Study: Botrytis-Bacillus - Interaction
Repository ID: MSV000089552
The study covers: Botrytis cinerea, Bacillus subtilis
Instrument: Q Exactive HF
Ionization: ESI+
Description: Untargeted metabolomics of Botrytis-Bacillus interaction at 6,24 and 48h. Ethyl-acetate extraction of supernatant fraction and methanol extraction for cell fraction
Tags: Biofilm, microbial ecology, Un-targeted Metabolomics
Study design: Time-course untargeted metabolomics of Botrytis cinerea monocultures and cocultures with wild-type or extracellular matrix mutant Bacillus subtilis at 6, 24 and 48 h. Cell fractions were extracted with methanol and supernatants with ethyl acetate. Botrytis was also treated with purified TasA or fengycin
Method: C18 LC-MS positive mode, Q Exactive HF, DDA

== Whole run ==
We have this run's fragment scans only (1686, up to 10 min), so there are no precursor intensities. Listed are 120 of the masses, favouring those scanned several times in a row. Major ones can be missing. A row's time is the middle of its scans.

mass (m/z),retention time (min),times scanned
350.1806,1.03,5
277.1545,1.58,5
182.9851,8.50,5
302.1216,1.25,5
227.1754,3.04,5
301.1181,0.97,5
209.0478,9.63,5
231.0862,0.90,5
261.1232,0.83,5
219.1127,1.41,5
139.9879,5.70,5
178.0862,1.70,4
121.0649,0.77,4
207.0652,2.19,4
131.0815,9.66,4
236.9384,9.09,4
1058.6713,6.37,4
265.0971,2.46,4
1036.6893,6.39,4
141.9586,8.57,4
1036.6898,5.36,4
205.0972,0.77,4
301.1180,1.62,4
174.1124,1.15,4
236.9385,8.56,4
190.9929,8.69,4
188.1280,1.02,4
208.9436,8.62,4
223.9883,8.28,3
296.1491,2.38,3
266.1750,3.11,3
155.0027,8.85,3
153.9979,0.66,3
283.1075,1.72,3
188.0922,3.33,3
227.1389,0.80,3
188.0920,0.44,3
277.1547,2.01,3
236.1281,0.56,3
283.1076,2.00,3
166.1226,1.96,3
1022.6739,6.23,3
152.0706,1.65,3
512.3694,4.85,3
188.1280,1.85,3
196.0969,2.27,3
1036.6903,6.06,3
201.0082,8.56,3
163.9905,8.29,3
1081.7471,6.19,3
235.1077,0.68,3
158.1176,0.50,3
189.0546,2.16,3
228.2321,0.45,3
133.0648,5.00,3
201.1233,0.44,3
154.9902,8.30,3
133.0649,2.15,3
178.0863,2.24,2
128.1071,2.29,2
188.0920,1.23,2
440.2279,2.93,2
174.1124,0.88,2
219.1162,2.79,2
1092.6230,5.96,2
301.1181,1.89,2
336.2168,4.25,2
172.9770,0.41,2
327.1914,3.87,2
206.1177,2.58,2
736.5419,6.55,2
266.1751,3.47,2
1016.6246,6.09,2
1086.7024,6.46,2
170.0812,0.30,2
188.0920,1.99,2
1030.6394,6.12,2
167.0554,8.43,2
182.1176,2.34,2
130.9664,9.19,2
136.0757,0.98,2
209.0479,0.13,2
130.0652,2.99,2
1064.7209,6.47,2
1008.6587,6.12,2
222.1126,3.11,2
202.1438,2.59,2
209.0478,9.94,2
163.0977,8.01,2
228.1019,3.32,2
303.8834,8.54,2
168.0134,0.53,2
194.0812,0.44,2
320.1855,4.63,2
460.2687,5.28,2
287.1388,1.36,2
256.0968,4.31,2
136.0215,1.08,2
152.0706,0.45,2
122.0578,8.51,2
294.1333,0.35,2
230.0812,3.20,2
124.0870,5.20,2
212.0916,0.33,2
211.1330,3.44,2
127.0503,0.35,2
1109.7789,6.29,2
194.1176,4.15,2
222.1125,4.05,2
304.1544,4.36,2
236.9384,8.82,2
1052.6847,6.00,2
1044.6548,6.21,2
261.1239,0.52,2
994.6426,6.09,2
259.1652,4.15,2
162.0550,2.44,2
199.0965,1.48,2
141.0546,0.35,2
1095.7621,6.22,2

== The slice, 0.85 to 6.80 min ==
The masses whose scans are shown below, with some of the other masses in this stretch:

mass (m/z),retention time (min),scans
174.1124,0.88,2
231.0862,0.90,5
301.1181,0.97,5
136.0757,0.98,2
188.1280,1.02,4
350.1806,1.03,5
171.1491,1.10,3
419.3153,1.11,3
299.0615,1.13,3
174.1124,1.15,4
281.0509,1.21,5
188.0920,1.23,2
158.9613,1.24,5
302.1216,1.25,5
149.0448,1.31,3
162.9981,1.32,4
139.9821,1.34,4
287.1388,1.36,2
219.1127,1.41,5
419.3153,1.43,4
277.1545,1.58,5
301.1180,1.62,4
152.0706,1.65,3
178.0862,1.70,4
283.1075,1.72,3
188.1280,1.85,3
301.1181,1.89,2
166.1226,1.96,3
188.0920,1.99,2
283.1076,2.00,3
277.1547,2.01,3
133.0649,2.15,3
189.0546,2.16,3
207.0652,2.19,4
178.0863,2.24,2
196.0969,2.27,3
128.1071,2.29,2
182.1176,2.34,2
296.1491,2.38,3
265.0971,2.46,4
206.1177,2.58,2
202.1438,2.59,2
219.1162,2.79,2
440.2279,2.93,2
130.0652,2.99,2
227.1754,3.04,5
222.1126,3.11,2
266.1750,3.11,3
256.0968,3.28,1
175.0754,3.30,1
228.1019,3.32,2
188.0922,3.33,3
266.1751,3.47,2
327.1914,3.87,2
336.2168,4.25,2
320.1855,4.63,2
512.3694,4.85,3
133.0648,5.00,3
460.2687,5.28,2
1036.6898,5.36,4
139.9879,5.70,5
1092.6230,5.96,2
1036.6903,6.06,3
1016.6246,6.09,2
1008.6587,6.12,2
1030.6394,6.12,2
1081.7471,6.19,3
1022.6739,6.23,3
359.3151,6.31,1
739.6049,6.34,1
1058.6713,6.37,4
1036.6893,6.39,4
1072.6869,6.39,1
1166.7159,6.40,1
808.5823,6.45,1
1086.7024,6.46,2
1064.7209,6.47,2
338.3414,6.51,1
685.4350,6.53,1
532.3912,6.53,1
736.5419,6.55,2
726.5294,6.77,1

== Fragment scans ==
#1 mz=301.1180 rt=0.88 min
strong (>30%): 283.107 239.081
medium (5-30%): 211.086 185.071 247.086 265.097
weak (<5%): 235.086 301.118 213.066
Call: [M+H]+ of C16H16N2O4; best candidate, uncertain: 3,4,5-trihydroxy-1-(9H-pyrido[3,4-b]indol-1-yl)pentan-1-one, O=C(CC(O)C(O)CO)c1nccc2c1[nH]c1ccccc12. Class: Harmala alkaloids.
Ranked candidates for C16H16N2O4 [M+H]+:
- 0.64 3,4,5-trihydroxy-1-(9H-pyrido[3,4-b]indol-1-yl)pentan-1-one, O=C(CC(O)C(O)CO)c1nccc2c1[nH]c1ccccc12
- 0.03 3,4,5-trihydroxy-2-(9H-pyrido[3,4-b]indol-1-yl)pentanal, O=CC(c1nccc2c1[nH]c1ccccc12)C(O)C(O)CO
- 0.33 other
Annotated peaks:
- 185.071 = C11H9N2O+
- 211.086 = C13H11N2O+ loss of C3H6O3
- 235.086 = C15H11N2O+
- 239.081 = C14H11N2O2+ loss of C2H6O2
- 247.086 = C16H11N2O+ loss of 3 H2O
- 283.107 = C16H15N2O3+ loss of H2O
- 301.118 = C16H17N2O4+ precursor

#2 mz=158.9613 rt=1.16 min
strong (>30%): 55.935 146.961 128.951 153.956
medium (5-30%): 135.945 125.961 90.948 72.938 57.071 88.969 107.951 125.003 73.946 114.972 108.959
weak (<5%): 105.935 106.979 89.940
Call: Reads as salt cluster ion.

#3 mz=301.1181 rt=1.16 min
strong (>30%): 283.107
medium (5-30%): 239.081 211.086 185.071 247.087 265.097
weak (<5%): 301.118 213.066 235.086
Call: [M+H]+ of C16H16N2O4; best candidate, uncertain: 3,4,5-trihydroxy-1-(9H-pyrido[3,4-b]indol-1-yl)pentan-1-one, O=C(CC(O)C(O)CO)c1nccc2c1[nH]c1ccccc12. Class: Harmala alkaloids.
Ranked candidates for C16H16N2O4 [M+H]+:
- 0.64 3,4,5-trihydroxy-1-(9H-pyrido[3,4-b]indol-1-yl)pentan-1-one, O=C(CC(O)C(O)CO)c1nccc2c1[nH]c1ccccc12
- 0.03 3,4,5-trihydroxy-2-(9H-pyrido[3,4-b]indol-1-yl)pentanal, O=CC(c1nccc2c1[nH]c1ccccc12)C(O)C(O)CO
- 0.33 other
Annotated peaks:
- 185.071 = C11H9N2O+
- 211.086 = C13H11N2O+ loss of C3H6O3
- 239.081 = C14H11N2O2+ loss of C2H6O2
- 247.087 = C16H11N2O+ loss of 3 H2O
- 265.097 = C16H13N2O2+ loss of 2 H2O
- 283.107 = C16H15N2O3+ loss of H2O
- 301.118 = C16H17N2O4+ precursor

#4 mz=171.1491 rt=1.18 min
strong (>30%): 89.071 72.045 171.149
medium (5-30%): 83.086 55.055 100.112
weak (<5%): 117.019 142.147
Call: C9H19N2O+; most likely C9H18N2O as [M+H]+. No structure assigned.
Ranked candidates for C9H18N2O [M+H]+:
- 0.28 3-Cyclohexyl-1,1-dimethylurea, CN(C)C(=O)NC1CCCCC1
- 0.72 other
Annotated peaks:
- 55.055 = C4H7+
- 72.045 = C3H6NO+ loss of C6H13N
- 83.086 = C6H11+ loss of C3H8N2O
- 89.071 = C3H9N2O+ loss of C6H10
- 100.112 = C6H14N+ loss of C3H5NO
- 171.149 = C9H19N2O+ precursor

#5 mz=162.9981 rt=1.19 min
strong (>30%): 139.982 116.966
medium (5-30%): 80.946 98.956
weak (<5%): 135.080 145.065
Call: Reads as inorganic or metal-containing ion.

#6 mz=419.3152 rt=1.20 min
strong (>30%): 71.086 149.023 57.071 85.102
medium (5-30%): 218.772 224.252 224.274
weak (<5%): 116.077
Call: C26H43O4+; most likely C26H42O4 as [M+H]+. No structure assigned. Class: Benzene and substituted derivatives.
Annotated peaks:
- 57.071 = C4H9+
- 71.086 = C5H11+
- 85.102 = C6H13+
- 149.023 = C8H5O3+

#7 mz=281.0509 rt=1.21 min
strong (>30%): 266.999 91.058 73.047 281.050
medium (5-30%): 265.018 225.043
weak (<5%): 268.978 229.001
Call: Reads as siloxane background ion.

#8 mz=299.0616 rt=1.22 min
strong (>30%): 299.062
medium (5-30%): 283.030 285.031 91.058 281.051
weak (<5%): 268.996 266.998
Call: Reads as metal adduct ion.

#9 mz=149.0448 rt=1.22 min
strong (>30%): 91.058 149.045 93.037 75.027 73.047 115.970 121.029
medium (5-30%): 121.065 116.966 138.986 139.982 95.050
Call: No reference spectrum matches. No formula scored well. Small ions: 95.050 C6H7O+.

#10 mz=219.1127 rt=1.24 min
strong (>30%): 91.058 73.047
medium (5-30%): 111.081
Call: Composition C12H15N2O2+; not identified further. A better scan would help confirm this. Some main peaks are unassigned, so the spectrum may be mixed.

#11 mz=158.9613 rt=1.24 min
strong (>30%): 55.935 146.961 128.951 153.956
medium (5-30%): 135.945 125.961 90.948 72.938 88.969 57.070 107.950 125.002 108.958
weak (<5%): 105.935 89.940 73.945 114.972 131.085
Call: Reads as salt cluster ion.

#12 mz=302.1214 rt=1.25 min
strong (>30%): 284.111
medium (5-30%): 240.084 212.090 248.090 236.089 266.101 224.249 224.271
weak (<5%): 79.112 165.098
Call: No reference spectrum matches. Formula candidates: C11H21NNaO7+, score 0.74; C17H20NO2S+, score 0.11. The first would be C11H21NO7 as [M+Na]+. Assuming C11H21NNaO7+: assigned product ions: 284.111 C11H19NNaO6+, 240.084 C9H15NNaO5+, 212.090 C8H15NNaO4+. Losses from the precursor: H2O to 284.111, 3 H2O to 248.090.

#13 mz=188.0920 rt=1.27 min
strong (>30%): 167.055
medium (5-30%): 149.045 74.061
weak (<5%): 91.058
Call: Reads as siloxane background ion.

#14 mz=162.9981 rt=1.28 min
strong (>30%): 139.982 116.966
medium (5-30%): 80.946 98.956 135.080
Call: Reads as inorganic or metal-containing ion.

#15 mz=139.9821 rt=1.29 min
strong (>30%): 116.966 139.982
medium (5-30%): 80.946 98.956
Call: Reads as inorganic or metal-containing ion.

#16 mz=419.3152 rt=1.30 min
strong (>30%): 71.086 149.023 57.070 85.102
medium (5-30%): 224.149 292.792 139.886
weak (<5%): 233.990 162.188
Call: C26H43O4+; most likely C26H42O4 as [M+H]+. No structure assigned. Class: Benzene and substituted derivatives.
Annotated peaks:
- 57.070 = C4H9+
- 71.086 = C5H11+
- 85.102 = C6H13+
- 149.023 = C8H5O3+

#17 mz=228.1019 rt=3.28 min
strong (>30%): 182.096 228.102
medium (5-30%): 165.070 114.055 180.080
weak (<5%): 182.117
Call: Composition C14H14NO2+; not identified further.
Annotated peaks:
- 114.055 = C5H8NO2+
- 165.070 = C13H9+ loss of CH5NO2
- 180.080 = C13H10N+ loss of CH4O2
- 182.096 = C13H12N+ loss of CH2O2
- 228.102 = C14H14NO2+ precursor

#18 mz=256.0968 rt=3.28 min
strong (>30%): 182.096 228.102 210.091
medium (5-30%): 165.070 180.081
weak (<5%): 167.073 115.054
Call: C15H14NO3+; most likely C15H13NO3 as [M+H]+. No structure assigned.
Ranked candidates for C15H13NO3 [M+H]+:
- 0.31 O=Cc1ccc2n1C(Cc1ccccc1)C(=O)OC2
- 0.69 other
Annotated peaks:
- 165.070 = C13H9+ loss of C2H5NO3
- 180.081 = C13H10N+ loss of C2H4O3
- 182.096 = C13H12N+ loss of C2H2O3
- 210.091 = C14H12NO+ loss of CH2O2
- 228.102 = C14H14NO2+ loss of CO

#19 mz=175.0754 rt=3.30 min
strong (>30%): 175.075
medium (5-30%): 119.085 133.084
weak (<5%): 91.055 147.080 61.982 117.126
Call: Composition C11H11O2+; not identified further.
Annotated peaks:
- 91.055 = C7H7+ loss of C4H4O2
- 119.085 = C9H11+ loss of C2O2
- 147.080 = C10H11O+ loss of CO
- 175.075 = C11H11O2+ precursor

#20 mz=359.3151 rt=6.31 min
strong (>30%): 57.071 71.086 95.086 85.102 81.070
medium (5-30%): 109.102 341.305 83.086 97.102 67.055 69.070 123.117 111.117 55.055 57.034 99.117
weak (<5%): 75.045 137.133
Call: MG 18:0, C21H42O4, [M+H]+ (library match). Compound class: monoacylglycerol.
Annotated peaks:
- 55.055 = C4H7+
- 57.034 = C3H5O+
- 57.071 = C4H9+
- 67.055 = C5H7+
- 69.070 = C5H9+
- 71.086 = C5H11+
- 75.045 = C3H7O2+
- 81.070 = C6H9+
- 83.086 = C6H11+
- 85.102 = C6H13+
- 95.086 = C7H11+
- 97.102 = C7H13+
- 99.117 = C7H15+
- 109.102 = C8H13+
- 111.117 = C8H15+
- 123.117 = C9H15+
- 137.133 = C10H17+
- 341.305 = C21H41O3+ loss of H2O

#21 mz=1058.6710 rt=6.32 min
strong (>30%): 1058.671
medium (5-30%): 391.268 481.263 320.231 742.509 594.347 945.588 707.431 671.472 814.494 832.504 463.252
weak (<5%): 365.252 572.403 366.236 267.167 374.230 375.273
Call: C53H93N7NaO13+; most likely C53H93N7O13 as [M+Na]+. No structure assigned. Class: Peptidomimetics.
Annotated peaks:
- 267.167 = C9H23N4O5+
- 945.588 = C47H82N6NaO12+
- 1058.671 = C53H93N7NaO13+ precursor

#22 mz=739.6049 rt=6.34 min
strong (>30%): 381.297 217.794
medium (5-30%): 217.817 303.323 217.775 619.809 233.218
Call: Appears at about the same time as scan 20, and the two masses fit one molecule, C21H42O4, as [M+H]+ there and [2M+Na]+ here. Tentatively the lipid MG 18:0 (C21H42O4, [2M+Na]+). This ion alone may not settle the call.
Annotated peaks:
- 381.297 = C21H42NaO4+

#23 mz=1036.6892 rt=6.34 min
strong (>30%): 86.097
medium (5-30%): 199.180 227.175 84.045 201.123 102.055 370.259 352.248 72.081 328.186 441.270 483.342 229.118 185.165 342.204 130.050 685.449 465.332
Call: Comes out with scan 21, and the two masses fit one molecule, C53H93N7O13, as [M+Na]+ there and [M+H]+ here. So this ion is probably C53H94N7O13+.
Annotated peaks:
- 72.081 = C4H10N+
- 84.045 = C4H6NO+
- 86.097 = C5H12N+
- 102.055 = C4H8NO2+
- 130.050 = C5H8NO3+
- 185.165 = C10H21N2O+
- 199.180 = C11H23N2O+
- 201.123 = C9H17N2O3+
- 227.175 = C12H23N2O2+
- 229.118 = C10H17N2O4+
- 328.186 = C15H26N3O5+
- 352.248 = C20H34NO4+
- 370.259 = C20H36NO5+

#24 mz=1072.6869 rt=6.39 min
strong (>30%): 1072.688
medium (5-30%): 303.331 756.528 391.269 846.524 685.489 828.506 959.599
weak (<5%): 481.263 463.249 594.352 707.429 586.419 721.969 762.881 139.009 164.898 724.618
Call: C54H95N7NaO13+; most likely C54H95N7O13 as [M+Na]+. No structure assigned. Class: Peptidomimetics. A better scan would help confirm this.
Annotated peaks:
- 707.429 = C32H64N2NaO13+
- 959.599 = C51H83N4O13+
- 1072.688 = C54H95N7NaO13+ precursor

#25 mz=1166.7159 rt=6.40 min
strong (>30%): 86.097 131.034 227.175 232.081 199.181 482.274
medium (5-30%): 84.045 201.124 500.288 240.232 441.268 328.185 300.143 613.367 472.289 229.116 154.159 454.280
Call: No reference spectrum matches. No formula scored well. Small ions: 154.159 C10H20N+, 131.034 C5H7O4+, 86.097 C5H12N+, 84.045 C4H6NO+. Often a marker: 86.097 (leucine or isoleucine immonium), 84.045 (glutamate or glutamine fragment); isomers are possible.

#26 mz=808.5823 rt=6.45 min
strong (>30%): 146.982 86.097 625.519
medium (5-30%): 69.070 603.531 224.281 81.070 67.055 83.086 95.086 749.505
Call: C44H84NNaO8P+; most likely C44H84NO8P as [M+Na]+. No structure assigned. Class: Glycerophospholipids.
Annotated peaks:
- 67.055 = C5H7+
- 69.070 = C5H9+
- 81.070 = C6H9+
- 83.086 = C6H11+
- 86.097 = C5H12N+
- 95.086 = C7H11+
- 146.982 = C2H5NaO4P+
- 603.531 = C37H72NaO4+

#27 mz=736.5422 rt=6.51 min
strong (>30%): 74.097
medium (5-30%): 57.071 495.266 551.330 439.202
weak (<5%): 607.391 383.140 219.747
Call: Ion formula probably C51H71NNaO+. A better scan would help confirm this.
Annotated peaks:
- 57.071 = C4H9+
- 74.097 = C4H12N+
- 495.266 = C35H36NaO+
- 551.330 = C39H44NaO+

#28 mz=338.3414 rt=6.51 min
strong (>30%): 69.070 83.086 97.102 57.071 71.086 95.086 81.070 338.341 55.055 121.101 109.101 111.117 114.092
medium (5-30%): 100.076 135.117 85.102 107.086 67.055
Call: C22H44NO+; most likely C22H43NO as [M+H]+. No structure assigned. Class: Fatty Acyls.
Annotated peaks:
- 55.055 = C4H7+
- 57.071 = C4H9+
- 67.055 = C5H7+
- 69.070 = C5H9+
- 71.086 = C5H11+
- 81.070 = C6H9+
- 83.086 = C6H11+
- 85.102 = C6H13+
- 95.086 = C7H11+
- 97.102 = C7H13+
- 100.076 = C5H10NO+
- 107.086 = C8H11+
- 109.101 = C8H13+
- 111.117 = C8H15+
- 114.092 = C6H12NO+
- 121.101 = C9H13+
- 135.117 = C10H15+
- 338.341 = C22H44NO+ precursor

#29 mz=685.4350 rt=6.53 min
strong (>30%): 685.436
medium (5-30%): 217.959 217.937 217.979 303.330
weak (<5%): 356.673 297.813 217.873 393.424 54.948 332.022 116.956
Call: Composition C42H63NaO4P+; not identified further. This ion alone may not settle the call.

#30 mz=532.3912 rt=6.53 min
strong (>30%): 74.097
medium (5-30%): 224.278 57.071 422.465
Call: Ion formula probably C32H55NO3P+. Class: Benzene and substituted derivatives. A better scan would help confirm this.
Annotated peaks:
- 57.071 = C4H9+

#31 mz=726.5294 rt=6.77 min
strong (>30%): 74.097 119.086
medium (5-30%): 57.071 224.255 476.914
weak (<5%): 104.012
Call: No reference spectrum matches. Formula candidates: C44H72NO7+, score 0.58. The first would be C44H71NO7 as [M+H]+. Assuming C44H72NO7+: fragments: 119.086 C9H11+, 74.097 C4H12N+, 57.071 C4H9+.

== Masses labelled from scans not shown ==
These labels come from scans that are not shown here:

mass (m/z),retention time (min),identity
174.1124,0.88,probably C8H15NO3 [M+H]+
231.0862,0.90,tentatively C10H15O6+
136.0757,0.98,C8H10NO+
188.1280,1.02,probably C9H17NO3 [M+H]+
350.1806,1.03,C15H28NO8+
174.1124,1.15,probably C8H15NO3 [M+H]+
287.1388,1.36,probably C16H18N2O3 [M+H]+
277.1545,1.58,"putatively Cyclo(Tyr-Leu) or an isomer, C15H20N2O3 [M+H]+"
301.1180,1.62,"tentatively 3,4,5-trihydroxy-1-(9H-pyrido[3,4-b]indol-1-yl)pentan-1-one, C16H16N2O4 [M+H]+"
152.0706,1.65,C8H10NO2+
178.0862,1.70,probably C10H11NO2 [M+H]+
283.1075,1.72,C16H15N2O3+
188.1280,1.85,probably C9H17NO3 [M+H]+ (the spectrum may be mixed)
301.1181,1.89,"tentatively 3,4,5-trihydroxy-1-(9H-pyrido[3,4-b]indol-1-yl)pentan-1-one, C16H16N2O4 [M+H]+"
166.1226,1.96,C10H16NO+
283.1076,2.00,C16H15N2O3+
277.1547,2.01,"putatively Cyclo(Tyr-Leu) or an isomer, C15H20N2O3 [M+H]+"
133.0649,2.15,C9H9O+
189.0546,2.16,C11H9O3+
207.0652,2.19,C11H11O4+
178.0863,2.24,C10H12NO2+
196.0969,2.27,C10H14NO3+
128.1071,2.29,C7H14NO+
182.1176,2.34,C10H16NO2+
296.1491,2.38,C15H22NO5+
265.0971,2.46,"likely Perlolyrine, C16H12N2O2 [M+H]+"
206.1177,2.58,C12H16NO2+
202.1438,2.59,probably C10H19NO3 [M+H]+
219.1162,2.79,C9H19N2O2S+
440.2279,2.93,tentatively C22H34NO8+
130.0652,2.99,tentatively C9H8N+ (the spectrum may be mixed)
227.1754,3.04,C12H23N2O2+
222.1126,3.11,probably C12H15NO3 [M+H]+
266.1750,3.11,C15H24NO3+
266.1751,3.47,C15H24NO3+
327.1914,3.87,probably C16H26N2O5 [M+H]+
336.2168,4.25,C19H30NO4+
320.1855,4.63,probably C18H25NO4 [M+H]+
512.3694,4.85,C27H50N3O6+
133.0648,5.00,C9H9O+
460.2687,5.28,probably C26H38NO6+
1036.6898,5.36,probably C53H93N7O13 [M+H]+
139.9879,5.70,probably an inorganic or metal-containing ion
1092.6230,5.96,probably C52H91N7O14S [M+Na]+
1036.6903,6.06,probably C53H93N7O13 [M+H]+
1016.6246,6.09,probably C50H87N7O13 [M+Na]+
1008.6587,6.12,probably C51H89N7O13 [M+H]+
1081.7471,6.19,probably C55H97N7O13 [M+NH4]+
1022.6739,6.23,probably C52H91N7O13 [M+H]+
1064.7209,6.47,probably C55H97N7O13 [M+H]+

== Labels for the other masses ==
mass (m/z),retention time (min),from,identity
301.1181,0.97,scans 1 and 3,"tentatively 3,4,5-trihydroxy-1-(9H-pyrido[3,4-b]indol-1-yl)pentan-1-one, C16H16N2O4 [M+H]+"
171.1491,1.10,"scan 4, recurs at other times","probably C9H18N2O [M+H]+ (perhaps background, or a peak's tail)"
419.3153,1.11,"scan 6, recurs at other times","probably C26H42O4 [M+H]+ (perhaps background, or a peak's tail)"
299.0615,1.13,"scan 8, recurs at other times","probably a metal adduct ion (perhaps background, or a peak's tail)"
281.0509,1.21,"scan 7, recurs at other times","probably a siloxane background ion (perhaps background, or a peak's tail)"
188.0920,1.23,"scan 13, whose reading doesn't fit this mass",unknown
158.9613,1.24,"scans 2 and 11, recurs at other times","probably a salt cluster ion (perhaps background, or a peak's tail)"
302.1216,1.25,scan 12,unknown
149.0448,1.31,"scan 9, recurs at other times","unknown (perhaps background, or a peak's tail)"
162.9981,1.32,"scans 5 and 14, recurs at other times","probably an inorganic or metal-containing ion (perhaps background, or a peak's tail)"
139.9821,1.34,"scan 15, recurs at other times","probably an inorganic or metal-containing ion (perhaps background, or a peak's tail)"
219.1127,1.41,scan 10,probably C12H15N2O2+ (the spectrum may be mixed)
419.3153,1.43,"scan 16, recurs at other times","probably C26H42O4 [M+H]+ (perhaps background, or a peak's tail)"
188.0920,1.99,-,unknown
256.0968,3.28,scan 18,probably C15H13NO3 [M+H]+
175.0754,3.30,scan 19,C11H11O2+
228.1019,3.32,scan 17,C14H14NO2+
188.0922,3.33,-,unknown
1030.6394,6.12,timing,probably [M+Na]+ of the molecule that gives 1008.6587 (C51H89N7O13)
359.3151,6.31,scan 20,"putatively MG 18:0, C21H42O4 [M+H]+"
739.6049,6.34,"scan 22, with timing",probably [2M+Na]+ of the molecule that gives 359.3151 (putatively MG 18:0)
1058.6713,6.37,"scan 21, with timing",probably [M+Na]+ of the molecule that gives 1036.6893 (C53H93N7O13)
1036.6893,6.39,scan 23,probably C53H93N7O13 [M+H]+
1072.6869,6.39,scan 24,probably C54H95N7O13 [M+Na]+
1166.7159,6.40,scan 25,unknown
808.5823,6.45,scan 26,probably C44H84NO8P [M+Na]+
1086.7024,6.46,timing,probably [M+Na]+ of the molecule that gives 1064.7209 (C55H97N7O13)
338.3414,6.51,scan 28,probably C22H43NO [M+H]+
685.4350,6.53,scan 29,probably C42H63NaO4P+
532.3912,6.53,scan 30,tentatively C32H55NO3P+
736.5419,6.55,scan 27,tentatively C51H71NNaO+
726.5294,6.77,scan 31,unknown

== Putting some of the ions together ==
- At 6.12 min, 2 masses probably come from one molecule, C51H89N7O13: 1008.6587 [M+H]+ and 1030.6394 [M+Na]+.
- At 6.31 min, 2 masses probably come from one molecule, putatively MG 18:0 (C21H42O4): 359.3151 [M+H]+ and 739.6049 [2M+Na]+.
- At 6.39 min, 2 masses probably come from one molecule, C53H93N7O13: 1036.6893 [M+H]+ and 1058.6713 [M+Na]+.
- At 6.47 min, 2 masses probably come from one molecule, C55H97N7O13: 1064.7209 [M+H]+ and 1086.7024 [M+Na]+.